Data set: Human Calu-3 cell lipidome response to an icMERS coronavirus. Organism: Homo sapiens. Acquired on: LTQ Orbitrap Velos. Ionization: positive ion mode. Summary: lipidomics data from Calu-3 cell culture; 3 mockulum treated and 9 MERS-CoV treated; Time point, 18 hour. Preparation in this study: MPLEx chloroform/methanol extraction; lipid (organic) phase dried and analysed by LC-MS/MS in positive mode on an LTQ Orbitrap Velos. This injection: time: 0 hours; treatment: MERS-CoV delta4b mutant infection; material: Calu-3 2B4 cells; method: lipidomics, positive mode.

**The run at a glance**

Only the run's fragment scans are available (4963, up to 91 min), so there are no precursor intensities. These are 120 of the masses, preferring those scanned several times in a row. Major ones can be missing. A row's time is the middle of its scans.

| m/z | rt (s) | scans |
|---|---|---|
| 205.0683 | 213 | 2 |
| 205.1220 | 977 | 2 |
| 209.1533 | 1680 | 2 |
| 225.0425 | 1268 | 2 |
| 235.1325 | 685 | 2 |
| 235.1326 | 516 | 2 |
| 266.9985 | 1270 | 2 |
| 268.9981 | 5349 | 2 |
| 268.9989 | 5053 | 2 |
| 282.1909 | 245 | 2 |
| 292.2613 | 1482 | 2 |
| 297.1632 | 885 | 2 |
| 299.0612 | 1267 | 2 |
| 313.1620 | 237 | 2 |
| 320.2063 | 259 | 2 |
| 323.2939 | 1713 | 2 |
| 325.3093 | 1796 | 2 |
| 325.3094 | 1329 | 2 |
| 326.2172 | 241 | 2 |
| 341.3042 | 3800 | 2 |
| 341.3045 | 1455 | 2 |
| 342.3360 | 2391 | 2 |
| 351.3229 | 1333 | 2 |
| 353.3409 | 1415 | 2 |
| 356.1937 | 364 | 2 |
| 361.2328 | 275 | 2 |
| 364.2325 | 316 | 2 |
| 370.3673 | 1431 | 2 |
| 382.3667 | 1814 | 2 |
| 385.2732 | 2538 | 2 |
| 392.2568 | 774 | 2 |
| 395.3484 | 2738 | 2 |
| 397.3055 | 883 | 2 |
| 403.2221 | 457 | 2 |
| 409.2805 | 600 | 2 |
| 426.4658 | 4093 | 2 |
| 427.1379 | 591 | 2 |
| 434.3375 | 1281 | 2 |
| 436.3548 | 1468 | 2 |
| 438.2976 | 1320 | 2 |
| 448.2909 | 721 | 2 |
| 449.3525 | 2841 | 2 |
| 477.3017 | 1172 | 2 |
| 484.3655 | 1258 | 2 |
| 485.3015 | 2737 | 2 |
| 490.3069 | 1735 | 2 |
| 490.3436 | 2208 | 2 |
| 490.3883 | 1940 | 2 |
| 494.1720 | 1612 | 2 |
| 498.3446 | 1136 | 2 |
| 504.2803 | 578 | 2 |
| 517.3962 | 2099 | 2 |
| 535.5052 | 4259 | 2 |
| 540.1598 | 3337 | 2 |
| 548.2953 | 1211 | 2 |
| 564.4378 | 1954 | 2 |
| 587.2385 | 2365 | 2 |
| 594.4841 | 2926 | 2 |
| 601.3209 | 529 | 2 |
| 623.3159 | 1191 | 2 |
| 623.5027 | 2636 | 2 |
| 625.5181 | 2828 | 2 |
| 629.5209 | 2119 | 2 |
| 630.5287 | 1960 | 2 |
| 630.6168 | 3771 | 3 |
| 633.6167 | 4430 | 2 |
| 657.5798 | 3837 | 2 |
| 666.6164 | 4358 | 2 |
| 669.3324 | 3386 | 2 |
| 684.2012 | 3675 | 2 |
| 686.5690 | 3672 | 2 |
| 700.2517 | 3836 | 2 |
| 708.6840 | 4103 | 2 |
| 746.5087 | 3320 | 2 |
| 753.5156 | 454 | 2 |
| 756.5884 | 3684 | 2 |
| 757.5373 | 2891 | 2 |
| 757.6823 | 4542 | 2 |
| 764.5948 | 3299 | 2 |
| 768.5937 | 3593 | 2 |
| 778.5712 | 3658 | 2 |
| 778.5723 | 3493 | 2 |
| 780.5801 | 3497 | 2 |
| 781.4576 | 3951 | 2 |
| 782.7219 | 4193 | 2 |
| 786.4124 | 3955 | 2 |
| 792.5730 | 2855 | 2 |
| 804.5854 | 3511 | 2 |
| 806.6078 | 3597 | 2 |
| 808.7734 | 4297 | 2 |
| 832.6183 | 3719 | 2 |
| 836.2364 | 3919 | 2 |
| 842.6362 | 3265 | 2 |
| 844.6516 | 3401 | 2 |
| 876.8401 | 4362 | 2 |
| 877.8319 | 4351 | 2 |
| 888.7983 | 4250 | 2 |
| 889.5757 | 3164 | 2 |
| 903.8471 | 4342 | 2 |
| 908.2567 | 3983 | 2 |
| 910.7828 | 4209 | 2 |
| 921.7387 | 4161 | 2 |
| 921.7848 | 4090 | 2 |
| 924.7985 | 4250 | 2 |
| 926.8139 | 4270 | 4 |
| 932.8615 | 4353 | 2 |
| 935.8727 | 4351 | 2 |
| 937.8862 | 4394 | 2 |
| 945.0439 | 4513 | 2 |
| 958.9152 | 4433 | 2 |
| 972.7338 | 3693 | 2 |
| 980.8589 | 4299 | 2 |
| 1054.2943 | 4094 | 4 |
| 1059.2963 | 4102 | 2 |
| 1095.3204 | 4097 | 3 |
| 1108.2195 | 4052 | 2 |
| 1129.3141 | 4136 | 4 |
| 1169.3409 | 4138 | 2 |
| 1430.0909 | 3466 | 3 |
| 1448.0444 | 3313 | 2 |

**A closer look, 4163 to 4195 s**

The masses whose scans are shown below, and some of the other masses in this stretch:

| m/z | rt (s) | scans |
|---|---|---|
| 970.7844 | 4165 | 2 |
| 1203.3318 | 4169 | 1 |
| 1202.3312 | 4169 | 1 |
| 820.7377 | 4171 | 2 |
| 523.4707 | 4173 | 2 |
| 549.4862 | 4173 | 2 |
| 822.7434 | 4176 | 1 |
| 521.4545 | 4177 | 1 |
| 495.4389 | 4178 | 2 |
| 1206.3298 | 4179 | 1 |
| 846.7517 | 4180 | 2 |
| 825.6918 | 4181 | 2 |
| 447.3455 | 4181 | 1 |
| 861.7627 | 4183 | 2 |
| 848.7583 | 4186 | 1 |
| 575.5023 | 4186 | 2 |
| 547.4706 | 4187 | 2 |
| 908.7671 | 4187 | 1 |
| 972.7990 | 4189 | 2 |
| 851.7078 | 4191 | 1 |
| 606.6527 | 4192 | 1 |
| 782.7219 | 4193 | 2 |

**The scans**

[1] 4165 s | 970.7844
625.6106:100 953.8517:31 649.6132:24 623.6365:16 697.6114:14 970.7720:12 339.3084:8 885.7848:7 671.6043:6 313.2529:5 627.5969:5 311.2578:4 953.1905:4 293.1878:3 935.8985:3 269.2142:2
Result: Best ion formula, uncertain: C63H104NO6+. A better scan would help confirm this.

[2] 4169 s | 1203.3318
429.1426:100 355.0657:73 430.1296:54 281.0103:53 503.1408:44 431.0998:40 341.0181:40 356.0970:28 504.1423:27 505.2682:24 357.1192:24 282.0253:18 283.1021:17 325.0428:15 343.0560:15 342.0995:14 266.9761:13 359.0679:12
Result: Reads as siloxane background ion. A better scan would help confirm this. Estimated probability 0.93.

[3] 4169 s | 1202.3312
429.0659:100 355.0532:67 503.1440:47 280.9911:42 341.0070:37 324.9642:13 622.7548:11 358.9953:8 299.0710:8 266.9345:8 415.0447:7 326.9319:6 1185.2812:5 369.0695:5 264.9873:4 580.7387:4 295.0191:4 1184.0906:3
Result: Reads as siloxane background ion. A better scan would help confirm this. Estimated probability 0.93.

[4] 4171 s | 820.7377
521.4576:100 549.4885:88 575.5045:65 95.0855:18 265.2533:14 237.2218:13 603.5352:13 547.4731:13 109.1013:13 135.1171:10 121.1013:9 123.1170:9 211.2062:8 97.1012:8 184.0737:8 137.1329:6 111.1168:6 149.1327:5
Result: [M+NH4]+ of TG 48:2, C51H94O6 (rule-based lipid annotation).

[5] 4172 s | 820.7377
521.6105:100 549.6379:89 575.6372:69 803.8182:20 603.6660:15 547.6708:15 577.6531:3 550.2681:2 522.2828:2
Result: Best ion formula, uncertain: C51H98NO6+. A better scan would help confirm this.

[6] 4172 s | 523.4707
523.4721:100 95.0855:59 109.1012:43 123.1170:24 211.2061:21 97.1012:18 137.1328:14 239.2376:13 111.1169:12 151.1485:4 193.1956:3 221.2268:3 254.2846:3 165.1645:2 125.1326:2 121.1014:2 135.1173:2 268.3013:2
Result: Best ion formula, uncertain: C33H63O4+.

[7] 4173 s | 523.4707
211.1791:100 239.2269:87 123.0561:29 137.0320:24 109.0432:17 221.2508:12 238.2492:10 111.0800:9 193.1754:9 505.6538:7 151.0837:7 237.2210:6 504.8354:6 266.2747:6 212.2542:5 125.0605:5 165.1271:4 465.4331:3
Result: Composition C33H63O4+; not identified further. A better scan would help confirm this.

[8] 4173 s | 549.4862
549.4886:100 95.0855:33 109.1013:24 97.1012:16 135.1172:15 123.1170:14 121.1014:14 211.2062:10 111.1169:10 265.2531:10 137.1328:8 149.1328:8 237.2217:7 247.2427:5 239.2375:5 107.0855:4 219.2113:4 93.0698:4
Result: Composition C35H65O4+; not identified further. Estimated probability 0.99.

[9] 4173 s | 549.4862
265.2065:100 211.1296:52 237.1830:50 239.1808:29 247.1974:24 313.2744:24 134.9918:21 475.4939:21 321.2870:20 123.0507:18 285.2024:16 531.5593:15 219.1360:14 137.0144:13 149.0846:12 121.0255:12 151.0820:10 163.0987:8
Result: Composition C35H65O4+; not identified further. A better scan would help confirm this. Much of the strong signal is not assigned to this ion.

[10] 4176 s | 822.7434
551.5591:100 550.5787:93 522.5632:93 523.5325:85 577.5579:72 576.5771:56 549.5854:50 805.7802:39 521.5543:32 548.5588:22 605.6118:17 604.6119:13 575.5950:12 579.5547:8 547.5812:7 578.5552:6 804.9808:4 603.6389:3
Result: Best ion formula, uncertain: C51H98NO6+. The selected precursor is its M+2 isotope peak. Estimated probability 0.65.

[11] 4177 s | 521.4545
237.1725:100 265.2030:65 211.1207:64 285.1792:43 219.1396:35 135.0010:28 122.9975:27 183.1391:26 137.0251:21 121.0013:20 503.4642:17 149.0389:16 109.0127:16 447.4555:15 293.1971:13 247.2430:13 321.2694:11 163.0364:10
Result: Best ion formula, uncertain: C33H61O4+. A better scan would help confirm this. Much of the strong signal is not assigned to this ion.

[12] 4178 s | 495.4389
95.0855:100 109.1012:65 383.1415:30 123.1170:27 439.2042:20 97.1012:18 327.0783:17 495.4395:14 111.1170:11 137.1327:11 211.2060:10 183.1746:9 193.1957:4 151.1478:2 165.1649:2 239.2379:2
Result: Best ion formula, uncertain: C31H59O4+.

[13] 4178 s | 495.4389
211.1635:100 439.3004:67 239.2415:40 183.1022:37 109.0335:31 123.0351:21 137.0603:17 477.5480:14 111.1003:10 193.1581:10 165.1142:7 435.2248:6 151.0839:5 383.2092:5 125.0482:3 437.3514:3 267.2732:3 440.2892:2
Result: Composition C31H59O4+; not identified further. A better scan would help confirm this. Much of the strong signal is not assigned to this ion.

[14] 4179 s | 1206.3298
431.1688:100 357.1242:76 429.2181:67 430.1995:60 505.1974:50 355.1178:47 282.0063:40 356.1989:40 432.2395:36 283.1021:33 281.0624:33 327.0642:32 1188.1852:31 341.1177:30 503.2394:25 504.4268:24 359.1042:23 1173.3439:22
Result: Reads as siloxane background ion. A better scan would help confirm this. Estimated probability 0.93.

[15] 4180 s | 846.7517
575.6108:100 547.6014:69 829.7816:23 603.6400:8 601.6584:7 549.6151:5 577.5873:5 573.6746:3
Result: C53H100NO6+; most likely C53H96O6 as [M+NH4]+. No structure assigned. Estimated probability 0.93. Class: Glycerolipids. A better scan would help confirm this.

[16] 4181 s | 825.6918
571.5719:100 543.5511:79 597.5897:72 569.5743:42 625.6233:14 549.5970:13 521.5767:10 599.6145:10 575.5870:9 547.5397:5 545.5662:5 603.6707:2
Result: Composition C51H94NaO6+; not identified further. A better scan would help confirm this.

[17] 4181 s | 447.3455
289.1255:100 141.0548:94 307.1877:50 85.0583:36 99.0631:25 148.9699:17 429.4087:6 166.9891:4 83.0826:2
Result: Best ion formula, uncertain: C28H47O4+. A better scan would help confirm this. Much of the strong signal is not assigned to this ion.

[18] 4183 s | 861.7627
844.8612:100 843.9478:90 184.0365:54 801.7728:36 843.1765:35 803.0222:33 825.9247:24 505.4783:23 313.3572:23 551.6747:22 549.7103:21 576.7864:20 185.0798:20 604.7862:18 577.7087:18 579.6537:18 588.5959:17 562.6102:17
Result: Best ion formula, uncertain: C53H101N2O6+. This ion alone may not settle the call.

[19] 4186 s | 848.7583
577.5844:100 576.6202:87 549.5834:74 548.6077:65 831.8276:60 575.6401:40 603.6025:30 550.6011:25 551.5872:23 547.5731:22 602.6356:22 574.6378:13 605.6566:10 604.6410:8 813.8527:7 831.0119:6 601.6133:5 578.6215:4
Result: Composition C53H100NO6+; not identified further. The selected precursor is its M+2 isotope peak.

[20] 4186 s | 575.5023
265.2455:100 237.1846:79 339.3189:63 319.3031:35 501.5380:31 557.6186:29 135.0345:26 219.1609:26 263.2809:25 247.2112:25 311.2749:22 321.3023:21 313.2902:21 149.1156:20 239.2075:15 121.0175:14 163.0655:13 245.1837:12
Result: Best ion formula, uncertain: C37H67O4+. A better scan would help confirm this. Much of the strong signal is not assigned to this ion.

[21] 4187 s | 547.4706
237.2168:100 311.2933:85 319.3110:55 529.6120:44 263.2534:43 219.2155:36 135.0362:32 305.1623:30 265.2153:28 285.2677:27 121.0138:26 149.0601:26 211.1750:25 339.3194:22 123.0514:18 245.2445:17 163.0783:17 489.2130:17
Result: Composition C35H63O4+; not identified further. A better scan would help confirm this. Much of the strong signal is not assigned to this ion.

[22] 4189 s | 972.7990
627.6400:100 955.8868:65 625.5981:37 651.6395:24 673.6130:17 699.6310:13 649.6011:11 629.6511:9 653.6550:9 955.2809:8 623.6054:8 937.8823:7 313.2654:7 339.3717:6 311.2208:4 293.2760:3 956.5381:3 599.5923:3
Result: Best ion formula, uncertain: C63H106NO6+.

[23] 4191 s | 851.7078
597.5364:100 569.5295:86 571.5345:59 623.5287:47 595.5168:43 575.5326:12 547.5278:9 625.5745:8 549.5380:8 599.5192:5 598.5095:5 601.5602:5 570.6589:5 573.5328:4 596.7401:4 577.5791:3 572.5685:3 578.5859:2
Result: Best ion formula, uncertain: C53H96NaO6+. A better scan would help confirm this.

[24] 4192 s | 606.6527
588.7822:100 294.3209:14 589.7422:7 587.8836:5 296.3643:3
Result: Reads as inorganic or metal-containing ion. A better scan would help confirm this. Estimated probability 0.78.

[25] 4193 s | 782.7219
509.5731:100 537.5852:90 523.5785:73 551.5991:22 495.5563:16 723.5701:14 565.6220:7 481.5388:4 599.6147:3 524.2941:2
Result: Best ion formula, uncertain: C48H96NO6+.

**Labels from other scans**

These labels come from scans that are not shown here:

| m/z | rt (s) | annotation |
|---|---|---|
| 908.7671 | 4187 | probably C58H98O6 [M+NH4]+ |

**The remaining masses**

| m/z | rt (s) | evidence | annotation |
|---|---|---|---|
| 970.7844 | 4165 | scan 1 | tentatively C63H104NO6+ |
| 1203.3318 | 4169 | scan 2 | probably a siloxane background ion |
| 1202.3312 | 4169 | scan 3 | probably a siloxane background ion |
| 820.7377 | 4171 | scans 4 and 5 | TG 48:2, C51H94O6 [M+NH4]+ |
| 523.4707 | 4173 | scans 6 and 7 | tentatively C33H63O4+ |
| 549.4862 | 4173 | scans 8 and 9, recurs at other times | C35H65O4+ (perhaps background, or a peak's tail) |
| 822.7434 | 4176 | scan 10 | perhaps an isotope peak of C51H98NO6+ |
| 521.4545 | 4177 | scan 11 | tentatively C33H61O4+ (the spectrum may be mixed) |
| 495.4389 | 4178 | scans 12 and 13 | tentatively C31H59O4+ |
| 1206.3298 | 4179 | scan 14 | probably a siloxane background ion |
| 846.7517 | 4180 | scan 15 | probably C53H96O6 [M+NH4]+ |
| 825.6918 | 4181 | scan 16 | probably C51H94NaO6+ |
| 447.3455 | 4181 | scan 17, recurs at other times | tentatively C28H47O4+ (the spectrum may be mixed) (perhaps background, or a peak's tail) |
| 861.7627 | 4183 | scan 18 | tentatively C53H101N2O6+ |
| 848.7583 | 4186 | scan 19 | perhaps an isotope peak of C53H100NO6+ |
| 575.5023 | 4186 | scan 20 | tentatively C37H67O4+ (the spectrum may be mixed) |
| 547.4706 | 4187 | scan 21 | probably C35H63O4+ (the spectrum may be mixed) |
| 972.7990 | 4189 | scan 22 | tentatively C63H106NO6+ |
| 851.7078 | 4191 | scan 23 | tentatively C53H96NaO6+ |
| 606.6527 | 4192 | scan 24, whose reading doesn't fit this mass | unlabelled |
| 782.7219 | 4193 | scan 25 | tentatively C48H96NO6+ |